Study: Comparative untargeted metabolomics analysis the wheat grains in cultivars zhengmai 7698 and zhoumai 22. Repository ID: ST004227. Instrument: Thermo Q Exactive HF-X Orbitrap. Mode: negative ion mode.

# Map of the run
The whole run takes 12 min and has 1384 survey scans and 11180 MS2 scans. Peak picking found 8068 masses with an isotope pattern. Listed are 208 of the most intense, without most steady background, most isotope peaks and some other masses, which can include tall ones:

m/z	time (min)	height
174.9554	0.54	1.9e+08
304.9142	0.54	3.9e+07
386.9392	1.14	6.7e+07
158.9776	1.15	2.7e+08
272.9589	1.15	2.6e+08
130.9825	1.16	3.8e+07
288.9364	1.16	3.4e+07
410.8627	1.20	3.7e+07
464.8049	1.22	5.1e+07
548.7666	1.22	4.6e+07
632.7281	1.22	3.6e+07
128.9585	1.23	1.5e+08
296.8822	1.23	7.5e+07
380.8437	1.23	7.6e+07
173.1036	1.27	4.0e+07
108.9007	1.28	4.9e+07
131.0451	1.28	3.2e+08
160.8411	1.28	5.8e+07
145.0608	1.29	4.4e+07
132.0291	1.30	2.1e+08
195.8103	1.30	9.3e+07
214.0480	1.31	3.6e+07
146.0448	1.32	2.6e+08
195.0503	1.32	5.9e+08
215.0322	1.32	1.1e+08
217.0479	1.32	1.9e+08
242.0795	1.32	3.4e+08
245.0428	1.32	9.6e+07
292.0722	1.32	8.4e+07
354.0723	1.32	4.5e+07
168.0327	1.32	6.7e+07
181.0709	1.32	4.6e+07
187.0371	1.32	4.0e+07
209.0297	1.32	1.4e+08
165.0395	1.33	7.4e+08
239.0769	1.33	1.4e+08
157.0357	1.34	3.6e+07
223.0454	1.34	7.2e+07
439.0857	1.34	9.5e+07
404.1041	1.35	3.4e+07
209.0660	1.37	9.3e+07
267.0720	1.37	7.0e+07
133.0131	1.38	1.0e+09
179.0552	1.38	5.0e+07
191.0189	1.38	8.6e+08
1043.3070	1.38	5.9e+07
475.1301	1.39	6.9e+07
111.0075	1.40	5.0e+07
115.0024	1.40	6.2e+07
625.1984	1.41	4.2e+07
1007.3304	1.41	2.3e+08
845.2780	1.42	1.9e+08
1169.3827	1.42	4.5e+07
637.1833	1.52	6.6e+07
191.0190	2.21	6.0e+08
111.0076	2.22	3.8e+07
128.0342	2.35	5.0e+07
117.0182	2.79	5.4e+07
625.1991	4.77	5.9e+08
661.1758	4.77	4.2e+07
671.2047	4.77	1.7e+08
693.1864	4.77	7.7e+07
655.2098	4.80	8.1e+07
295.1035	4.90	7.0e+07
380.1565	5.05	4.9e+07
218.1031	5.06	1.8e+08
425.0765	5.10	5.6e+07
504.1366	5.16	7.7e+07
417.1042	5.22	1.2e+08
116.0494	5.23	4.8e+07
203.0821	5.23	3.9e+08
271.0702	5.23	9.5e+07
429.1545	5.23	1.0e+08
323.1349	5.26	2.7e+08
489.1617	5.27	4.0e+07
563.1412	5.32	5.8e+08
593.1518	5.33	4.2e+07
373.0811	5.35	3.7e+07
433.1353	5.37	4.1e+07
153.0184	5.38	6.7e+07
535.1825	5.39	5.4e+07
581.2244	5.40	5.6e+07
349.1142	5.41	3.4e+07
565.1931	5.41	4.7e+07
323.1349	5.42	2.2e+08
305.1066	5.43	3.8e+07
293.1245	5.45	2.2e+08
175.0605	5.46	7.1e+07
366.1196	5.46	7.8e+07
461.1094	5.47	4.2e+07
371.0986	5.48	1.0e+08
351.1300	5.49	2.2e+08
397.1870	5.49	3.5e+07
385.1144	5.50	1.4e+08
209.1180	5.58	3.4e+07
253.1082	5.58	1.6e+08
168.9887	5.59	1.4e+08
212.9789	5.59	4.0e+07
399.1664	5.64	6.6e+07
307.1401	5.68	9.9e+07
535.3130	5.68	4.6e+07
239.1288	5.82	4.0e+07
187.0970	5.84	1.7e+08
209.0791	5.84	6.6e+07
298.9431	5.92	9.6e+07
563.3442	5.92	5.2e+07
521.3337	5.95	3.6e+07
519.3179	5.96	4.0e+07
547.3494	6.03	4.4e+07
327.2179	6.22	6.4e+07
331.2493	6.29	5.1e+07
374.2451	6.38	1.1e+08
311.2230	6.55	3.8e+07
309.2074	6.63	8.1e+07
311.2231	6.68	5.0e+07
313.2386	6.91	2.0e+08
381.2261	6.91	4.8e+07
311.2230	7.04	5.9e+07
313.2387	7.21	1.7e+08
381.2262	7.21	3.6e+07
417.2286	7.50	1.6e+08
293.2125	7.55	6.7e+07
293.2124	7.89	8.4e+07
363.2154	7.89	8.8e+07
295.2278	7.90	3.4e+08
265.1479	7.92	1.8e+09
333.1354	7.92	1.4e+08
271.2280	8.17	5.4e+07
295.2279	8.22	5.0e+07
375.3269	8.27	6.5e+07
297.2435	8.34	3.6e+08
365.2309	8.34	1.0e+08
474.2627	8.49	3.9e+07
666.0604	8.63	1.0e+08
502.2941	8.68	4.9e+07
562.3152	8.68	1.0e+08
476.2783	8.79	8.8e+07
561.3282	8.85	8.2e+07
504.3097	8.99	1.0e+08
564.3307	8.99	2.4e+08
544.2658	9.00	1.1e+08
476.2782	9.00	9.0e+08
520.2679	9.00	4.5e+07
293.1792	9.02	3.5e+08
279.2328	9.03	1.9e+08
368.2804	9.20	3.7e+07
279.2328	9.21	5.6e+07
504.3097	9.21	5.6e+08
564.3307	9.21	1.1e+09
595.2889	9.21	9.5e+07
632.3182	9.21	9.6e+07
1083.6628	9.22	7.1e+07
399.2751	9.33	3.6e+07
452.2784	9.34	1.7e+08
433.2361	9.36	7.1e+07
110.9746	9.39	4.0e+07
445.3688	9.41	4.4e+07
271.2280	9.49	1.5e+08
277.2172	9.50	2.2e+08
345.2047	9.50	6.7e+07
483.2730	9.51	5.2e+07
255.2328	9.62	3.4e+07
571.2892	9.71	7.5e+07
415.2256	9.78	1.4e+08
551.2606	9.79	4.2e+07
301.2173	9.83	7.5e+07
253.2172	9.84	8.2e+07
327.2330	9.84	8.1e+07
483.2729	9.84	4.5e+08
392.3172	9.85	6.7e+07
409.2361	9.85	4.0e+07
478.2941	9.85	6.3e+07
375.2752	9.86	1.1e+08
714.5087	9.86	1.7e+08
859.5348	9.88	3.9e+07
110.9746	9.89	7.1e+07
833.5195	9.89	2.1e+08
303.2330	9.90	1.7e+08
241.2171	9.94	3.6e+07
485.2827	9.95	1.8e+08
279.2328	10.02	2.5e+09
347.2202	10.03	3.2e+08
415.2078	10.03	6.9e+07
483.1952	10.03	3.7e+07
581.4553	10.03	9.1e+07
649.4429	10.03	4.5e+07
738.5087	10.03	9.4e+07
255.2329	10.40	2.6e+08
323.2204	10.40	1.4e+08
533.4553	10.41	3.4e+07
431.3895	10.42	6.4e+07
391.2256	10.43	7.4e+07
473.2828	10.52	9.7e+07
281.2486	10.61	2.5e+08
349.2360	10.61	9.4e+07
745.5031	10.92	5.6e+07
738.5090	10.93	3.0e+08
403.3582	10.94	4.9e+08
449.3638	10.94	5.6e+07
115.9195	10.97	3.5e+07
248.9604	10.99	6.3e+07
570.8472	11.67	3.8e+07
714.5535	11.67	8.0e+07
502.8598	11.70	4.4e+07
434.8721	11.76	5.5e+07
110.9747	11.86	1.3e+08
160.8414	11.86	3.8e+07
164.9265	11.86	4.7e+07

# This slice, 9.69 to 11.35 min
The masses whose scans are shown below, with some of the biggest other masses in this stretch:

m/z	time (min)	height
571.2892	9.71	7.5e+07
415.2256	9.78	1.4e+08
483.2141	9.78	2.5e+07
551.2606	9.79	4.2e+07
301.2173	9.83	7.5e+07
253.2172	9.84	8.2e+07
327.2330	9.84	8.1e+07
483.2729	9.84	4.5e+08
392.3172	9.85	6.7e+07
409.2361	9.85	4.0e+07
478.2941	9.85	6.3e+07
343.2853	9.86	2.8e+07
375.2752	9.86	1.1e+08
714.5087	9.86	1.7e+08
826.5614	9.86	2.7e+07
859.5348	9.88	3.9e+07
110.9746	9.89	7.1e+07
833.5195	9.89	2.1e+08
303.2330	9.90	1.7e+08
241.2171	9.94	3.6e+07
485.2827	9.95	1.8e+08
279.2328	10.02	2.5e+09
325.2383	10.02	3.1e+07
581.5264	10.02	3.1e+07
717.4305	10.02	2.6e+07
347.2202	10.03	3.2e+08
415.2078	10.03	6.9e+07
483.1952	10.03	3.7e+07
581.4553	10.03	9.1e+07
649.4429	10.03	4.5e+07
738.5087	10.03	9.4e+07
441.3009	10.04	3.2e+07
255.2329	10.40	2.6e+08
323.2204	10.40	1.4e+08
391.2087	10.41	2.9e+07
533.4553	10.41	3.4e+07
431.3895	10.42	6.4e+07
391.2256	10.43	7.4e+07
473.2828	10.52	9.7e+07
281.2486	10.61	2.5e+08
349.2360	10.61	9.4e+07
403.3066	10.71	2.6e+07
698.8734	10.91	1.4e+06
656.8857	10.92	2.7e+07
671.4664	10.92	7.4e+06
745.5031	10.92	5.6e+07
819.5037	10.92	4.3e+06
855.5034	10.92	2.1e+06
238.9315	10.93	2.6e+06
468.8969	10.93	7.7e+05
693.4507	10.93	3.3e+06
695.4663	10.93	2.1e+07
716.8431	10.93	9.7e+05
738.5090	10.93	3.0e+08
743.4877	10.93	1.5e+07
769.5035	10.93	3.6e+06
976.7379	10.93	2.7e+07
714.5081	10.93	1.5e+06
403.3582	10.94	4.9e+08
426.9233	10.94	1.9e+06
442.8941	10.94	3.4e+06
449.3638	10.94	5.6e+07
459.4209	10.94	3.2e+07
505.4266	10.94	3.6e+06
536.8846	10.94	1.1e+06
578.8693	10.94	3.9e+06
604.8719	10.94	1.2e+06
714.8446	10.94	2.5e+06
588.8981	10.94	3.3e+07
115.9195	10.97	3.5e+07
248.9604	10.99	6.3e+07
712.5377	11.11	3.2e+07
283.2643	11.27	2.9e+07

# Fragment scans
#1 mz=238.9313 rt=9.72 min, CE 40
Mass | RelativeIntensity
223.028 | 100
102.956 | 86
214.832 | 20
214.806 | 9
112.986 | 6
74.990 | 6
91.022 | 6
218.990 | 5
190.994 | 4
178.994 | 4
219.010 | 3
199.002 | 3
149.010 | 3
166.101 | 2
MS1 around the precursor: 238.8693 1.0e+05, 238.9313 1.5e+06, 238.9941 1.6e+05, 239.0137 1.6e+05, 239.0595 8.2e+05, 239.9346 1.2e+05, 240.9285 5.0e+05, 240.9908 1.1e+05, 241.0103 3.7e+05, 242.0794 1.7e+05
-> Likely salt cluster ion: C3H3O6ClNa3-. Confidence 0.93.

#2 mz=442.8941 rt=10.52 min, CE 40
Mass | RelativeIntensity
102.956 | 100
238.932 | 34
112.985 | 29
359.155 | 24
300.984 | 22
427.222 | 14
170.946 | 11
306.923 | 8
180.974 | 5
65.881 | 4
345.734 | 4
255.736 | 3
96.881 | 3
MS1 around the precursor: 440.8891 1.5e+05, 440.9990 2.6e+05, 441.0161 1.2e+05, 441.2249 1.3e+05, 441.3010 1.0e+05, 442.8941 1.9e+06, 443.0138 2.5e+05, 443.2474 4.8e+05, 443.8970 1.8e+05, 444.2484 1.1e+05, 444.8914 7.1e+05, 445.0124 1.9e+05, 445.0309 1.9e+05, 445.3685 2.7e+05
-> Reads as inorganic or metal-containing ion. Confidence 0.80.

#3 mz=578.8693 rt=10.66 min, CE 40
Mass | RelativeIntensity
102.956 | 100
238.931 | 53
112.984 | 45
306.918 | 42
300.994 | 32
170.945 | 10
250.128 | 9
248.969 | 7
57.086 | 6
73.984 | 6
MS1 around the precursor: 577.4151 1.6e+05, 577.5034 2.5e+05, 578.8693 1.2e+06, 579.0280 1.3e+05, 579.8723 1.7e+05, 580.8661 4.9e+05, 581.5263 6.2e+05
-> Reads as inorganic or metal-containing ion. Confidence 0.80.

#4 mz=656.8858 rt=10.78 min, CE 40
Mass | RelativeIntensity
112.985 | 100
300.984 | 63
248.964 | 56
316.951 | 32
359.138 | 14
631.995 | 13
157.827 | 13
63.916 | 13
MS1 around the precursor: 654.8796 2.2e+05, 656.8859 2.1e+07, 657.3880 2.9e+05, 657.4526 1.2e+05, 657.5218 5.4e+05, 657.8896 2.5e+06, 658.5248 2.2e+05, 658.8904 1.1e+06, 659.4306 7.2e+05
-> Reads as inorganic or metal-containing ion. Confidence 0.80.

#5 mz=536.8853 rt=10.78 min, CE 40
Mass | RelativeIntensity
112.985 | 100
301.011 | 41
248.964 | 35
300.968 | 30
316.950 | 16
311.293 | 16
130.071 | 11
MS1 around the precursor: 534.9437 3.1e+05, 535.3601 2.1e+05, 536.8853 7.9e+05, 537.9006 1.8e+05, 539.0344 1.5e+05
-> Reads as inorganic or metal-containing ion. Confidence 0.80.

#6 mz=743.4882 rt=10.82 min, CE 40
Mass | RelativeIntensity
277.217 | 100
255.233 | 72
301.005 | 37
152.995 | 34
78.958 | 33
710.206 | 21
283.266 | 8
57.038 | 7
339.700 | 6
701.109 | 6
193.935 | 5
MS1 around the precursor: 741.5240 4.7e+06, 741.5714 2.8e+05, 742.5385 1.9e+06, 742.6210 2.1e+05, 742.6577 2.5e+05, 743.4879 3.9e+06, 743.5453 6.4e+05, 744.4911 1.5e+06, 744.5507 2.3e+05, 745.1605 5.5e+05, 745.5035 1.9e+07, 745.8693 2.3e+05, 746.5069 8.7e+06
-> Assigned ions: 152.995 C3H6O5P-, 78.958 O3P-. Composition C40H72O10P-; not identified further.

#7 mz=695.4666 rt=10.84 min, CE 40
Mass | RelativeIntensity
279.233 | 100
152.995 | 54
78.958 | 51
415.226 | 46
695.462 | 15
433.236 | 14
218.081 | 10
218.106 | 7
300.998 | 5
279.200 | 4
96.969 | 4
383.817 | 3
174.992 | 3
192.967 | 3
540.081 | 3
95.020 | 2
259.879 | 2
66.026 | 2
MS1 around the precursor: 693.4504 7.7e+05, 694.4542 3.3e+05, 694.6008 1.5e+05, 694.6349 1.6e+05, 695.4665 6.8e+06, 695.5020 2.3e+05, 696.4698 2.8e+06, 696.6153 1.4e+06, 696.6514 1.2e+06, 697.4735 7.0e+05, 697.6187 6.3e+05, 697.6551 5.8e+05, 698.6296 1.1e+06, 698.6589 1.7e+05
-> Peaks explained: 152.995 C3H6O5P-, 96.969 H2O4P-, 78.958 O3P-. Lipid: PA 18:2_18:2 (C39H69O8P, [M-H]-).

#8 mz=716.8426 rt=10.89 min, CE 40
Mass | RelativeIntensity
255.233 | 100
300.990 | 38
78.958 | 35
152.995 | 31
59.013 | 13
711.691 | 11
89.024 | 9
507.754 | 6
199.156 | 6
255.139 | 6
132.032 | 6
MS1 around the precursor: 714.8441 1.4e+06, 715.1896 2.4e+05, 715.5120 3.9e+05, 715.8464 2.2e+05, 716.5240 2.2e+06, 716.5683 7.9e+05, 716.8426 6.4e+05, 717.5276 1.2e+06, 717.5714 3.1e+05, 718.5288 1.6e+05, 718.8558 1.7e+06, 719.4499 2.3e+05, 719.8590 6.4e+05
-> Unknown. The spectrum may be mixed.

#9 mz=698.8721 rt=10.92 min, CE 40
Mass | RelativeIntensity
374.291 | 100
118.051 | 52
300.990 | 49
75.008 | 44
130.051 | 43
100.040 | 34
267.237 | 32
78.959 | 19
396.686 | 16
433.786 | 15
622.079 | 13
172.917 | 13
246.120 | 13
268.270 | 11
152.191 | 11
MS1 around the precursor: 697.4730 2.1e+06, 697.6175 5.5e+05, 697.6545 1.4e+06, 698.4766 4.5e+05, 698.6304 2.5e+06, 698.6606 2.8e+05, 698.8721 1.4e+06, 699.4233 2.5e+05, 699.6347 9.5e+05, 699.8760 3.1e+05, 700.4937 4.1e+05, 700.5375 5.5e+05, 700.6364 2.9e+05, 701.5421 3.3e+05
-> Unassigned. The spectrum may be mixed.

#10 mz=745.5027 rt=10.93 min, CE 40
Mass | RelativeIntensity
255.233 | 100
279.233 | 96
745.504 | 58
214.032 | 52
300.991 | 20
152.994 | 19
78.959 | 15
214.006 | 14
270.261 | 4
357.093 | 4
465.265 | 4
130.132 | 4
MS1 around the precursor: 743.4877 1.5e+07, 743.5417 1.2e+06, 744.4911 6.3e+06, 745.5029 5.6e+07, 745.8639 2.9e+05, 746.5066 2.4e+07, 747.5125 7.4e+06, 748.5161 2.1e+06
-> Fragment formulas: 357.093 C12H22O10P-, 152.994 C3H6O5P-, 78.959 O3P-. Lipid: PG 16:0_18:2 (C40H75O10P, [M-H]-).

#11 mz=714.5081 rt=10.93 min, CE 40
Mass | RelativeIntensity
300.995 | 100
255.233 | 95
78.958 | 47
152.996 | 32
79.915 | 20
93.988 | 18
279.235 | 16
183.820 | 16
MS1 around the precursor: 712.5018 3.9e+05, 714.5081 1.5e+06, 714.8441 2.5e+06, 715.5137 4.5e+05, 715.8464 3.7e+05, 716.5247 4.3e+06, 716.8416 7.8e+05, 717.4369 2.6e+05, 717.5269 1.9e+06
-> Composition C39H73NO8P-; not identified further. A better scan would help confirm this. The spectrum may be mixed.

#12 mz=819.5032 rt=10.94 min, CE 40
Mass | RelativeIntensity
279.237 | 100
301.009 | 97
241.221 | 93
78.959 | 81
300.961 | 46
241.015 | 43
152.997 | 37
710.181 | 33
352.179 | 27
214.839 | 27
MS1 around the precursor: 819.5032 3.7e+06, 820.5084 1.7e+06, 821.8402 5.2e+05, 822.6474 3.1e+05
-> Assigned ions: 301.009 C11H10O8P-, 78.959 O3P-. Best ion formula, uncertain: C42H76O13P-.

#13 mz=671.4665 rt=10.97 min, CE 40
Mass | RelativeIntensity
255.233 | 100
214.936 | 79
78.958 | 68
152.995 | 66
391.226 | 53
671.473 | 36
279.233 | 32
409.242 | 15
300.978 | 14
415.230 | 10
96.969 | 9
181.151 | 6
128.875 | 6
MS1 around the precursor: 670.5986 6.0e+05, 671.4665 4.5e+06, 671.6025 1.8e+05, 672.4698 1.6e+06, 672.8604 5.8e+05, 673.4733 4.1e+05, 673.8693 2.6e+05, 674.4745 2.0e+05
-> Best ion formula, uncertain: C37H68O8P-. A better scan would help confirm this.

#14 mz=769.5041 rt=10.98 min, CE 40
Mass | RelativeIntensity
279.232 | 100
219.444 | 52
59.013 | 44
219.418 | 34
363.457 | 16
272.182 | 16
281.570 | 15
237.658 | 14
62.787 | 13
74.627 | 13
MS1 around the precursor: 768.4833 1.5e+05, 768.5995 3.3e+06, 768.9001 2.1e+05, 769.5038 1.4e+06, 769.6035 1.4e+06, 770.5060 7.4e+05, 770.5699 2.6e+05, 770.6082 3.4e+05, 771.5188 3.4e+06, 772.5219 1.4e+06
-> Best ion formula, uncertain: C42H74O10P-. Much of the strong signal is not assigned to this ion. The spectrum may be mixed.

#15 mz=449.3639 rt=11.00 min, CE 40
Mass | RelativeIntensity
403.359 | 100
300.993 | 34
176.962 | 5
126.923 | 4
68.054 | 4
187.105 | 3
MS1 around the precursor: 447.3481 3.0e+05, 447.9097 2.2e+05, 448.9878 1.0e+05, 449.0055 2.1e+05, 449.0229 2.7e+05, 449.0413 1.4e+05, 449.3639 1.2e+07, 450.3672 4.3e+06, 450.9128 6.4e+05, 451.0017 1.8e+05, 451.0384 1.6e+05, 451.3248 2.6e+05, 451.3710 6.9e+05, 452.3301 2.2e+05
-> Best ion formula, uncertain: C28H49O4-. This ion alone may not settle the call.

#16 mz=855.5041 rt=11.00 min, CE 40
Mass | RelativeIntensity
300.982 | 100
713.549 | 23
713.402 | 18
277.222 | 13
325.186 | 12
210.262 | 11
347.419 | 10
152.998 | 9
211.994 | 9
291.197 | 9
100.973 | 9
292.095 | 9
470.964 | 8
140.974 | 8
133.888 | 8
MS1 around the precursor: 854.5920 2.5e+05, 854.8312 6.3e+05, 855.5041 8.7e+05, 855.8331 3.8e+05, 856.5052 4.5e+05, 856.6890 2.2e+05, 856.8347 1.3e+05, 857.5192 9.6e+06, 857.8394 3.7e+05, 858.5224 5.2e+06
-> Best ion formula, uncertain: C45H76O13P-. A better scan would help confirm this. The spectrum may be mixed.

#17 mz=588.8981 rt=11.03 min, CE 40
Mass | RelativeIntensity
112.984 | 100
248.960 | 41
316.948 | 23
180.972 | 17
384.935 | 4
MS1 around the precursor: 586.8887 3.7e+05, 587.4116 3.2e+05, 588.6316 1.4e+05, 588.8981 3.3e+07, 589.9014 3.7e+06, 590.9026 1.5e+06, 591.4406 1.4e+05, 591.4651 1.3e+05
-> Reads as inorganic or metal-containing ion. Confidence 0.80.

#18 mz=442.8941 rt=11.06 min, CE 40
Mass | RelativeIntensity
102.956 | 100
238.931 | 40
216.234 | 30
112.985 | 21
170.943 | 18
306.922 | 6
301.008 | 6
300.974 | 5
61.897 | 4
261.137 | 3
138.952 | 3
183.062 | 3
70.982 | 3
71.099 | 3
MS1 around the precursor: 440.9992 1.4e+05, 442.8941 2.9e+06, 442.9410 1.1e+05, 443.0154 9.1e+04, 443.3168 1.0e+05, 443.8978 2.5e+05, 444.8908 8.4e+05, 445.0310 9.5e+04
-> Reads as inorganic or metal-containing ion. Confidence 0.80.

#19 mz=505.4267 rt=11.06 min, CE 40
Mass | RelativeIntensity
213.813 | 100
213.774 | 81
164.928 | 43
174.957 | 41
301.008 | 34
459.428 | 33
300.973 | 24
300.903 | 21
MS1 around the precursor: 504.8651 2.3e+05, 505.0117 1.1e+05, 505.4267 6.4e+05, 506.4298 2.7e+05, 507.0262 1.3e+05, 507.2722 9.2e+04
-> Best ion formula, uncertain: C32H57O4-. This ion alone may not settle the call. Much of the strong signal is not assigned to this ion.

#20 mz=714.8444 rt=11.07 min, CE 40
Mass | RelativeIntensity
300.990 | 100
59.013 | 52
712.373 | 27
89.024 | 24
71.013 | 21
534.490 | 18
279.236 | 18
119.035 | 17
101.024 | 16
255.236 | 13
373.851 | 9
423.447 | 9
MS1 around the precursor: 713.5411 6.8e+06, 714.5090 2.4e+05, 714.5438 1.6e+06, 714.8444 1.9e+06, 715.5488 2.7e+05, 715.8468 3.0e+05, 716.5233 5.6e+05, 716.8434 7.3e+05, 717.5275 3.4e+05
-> Not annotated. The spectrum may be mixed.

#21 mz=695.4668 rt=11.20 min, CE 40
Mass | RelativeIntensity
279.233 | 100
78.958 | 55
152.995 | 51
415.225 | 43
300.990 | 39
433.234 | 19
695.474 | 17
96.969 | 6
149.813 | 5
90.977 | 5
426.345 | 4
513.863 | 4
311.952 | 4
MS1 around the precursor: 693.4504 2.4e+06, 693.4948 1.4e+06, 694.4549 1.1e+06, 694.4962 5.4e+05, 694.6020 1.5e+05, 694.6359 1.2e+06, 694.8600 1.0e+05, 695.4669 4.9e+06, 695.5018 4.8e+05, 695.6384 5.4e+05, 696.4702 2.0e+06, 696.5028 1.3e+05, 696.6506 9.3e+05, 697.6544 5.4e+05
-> Assigned ions: 433.234 C21H38O7P-, 152.995 C3H6O5P-, 78.958 O3P-. phosphatidic acid; PA 18:2_18:2; C39H69O8P; [M-H]-.

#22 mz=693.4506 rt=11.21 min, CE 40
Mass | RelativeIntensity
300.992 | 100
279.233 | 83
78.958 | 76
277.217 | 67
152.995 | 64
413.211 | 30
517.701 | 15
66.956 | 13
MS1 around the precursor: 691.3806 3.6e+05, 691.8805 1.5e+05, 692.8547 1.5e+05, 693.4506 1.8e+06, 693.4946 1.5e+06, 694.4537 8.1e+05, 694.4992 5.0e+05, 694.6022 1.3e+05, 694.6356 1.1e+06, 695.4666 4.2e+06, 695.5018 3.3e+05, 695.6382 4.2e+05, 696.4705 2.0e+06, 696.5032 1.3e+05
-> PA 18:2_18:3, C39H67O8P, [M-H]-; phosphatidic acid by its class-specific fragments.

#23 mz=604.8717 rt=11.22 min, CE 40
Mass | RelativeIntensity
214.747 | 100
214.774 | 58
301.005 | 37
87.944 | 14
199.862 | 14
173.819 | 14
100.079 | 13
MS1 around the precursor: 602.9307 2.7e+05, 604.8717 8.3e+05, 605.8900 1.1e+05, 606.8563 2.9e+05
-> Reads as inorganic or metal-containing ion. Confidence 0.65.

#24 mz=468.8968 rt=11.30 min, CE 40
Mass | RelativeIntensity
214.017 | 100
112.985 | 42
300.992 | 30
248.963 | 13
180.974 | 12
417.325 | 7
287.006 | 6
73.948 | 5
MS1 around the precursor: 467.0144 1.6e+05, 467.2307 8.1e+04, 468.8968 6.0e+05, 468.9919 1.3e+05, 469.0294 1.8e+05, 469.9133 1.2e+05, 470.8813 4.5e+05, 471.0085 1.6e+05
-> Reads as inorganic or metal-containing ion. A better scan would help confirm this. Confidence 0.78.

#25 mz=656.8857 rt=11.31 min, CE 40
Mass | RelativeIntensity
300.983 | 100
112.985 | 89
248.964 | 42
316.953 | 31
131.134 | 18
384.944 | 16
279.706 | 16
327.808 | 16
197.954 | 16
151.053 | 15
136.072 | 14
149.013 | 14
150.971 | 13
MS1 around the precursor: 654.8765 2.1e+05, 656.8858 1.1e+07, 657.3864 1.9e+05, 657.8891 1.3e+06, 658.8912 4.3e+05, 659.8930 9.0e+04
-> Reads as inorganic or metal-containing ion. Confidence 0.80.

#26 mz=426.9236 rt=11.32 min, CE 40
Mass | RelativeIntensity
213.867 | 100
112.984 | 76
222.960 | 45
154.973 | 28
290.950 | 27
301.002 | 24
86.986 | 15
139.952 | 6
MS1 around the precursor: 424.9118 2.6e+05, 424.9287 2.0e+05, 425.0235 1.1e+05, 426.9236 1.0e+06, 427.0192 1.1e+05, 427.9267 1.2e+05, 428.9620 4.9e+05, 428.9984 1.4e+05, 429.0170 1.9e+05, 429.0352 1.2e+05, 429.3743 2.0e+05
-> Reads as inorganic or metal-containing ion. Confidence 0.80.

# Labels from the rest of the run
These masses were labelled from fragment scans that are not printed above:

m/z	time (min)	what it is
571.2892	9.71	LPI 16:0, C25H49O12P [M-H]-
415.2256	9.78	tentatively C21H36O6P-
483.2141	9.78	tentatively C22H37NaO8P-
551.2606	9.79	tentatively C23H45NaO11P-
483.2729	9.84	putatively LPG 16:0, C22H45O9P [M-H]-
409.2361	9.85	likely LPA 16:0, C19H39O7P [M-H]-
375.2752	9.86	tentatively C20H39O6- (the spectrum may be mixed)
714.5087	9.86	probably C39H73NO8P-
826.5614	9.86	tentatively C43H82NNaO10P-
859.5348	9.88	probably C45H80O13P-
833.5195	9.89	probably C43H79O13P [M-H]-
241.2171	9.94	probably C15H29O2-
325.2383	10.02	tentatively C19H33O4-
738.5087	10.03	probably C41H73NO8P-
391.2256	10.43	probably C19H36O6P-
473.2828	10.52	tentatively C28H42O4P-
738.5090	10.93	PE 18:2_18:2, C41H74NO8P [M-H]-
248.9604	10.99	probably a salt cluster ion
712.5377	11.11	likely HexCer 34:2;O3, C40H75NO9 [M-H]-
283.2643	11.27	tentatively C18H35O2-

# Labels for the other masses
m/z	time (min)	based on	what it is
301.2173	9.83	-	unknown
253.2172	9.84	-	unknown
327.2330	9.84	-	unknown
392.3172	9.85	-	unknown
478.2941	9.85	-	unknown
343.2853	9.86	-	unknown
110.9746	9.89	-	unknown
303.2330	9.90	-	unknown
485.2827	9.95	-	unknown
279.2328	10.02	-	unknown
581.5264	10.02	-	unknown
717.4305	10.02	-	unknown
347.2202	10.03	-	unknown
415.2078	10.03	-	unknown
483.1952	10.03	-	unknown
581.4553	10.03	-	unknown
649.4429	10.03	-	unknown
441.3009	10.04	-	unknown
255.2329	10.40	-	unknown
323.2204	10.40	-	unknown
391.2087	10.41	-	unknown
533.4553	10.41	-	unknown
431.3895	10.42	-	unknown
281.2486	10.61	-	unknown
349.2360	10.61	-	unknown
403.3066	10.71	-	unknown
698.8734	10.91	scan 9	unknown
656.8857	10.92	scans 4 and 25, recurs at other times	probably an inorganic or metal-containing ion (perhaps background, or a peak's tail)
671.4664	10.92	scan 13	tentatively C37H68O8P-
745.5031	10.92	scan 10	PG 16:0_18:2 or its isomer BMP, C40H75O10P [M-H]-
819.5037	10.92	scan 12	tentatively C42H76O13P-
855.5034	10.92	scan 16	tentatively C45H76O13P- (the spectrum may be mixed)
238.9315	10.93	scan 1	probably a salt cluster ion
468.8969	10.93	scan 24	probably an inorganic or metal-containing ion
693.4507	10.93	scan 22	PA 18:2_18:3, C39H67O8P [M-H]-
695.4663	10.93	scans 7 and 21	PA 18:2_18:2, C39H69O8P [M-H]-
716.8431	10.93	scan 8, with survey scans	probably an isotope peak of 714.8446
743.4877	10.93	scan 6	probably C40H72O10P-
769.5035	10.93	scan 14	tentatively C42H74O10P- (the spectrum may be mixed)
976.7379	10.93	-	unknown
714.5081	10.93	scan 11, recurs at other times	probably C39H73NO8P- (the spectrum may be mixed) (perhaps background, or a peak's tail)
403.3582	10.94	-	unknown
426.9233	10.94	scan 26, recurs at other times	probably an inorganic or metal-containing ion (perhaps background, or a peak's tail)
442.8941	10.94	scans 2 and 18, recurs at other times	probably an inorganic or metal-containing ion (perhaps background, or a peak's tail)
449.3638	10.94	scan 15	tentatively C28H49O4-
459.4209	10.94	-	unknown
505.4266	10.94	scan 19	tentatively C32H57O4- (the spectrum may be mixed)
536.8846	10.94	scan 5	probably an inorganic or metal-containing ion
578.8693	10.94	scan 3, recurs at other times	probably an inorganic or metal-containing ion (perhaps background, or a peak's tail)
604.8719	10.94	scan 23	probably an inorganic or metal-containing ion
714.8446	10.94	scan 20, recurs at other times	unknown (perhaps background, or a peak's tail)
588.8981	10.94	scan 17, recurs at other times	probably an inorganic or metal-containing ion (perhaps background, or a peak's tail)
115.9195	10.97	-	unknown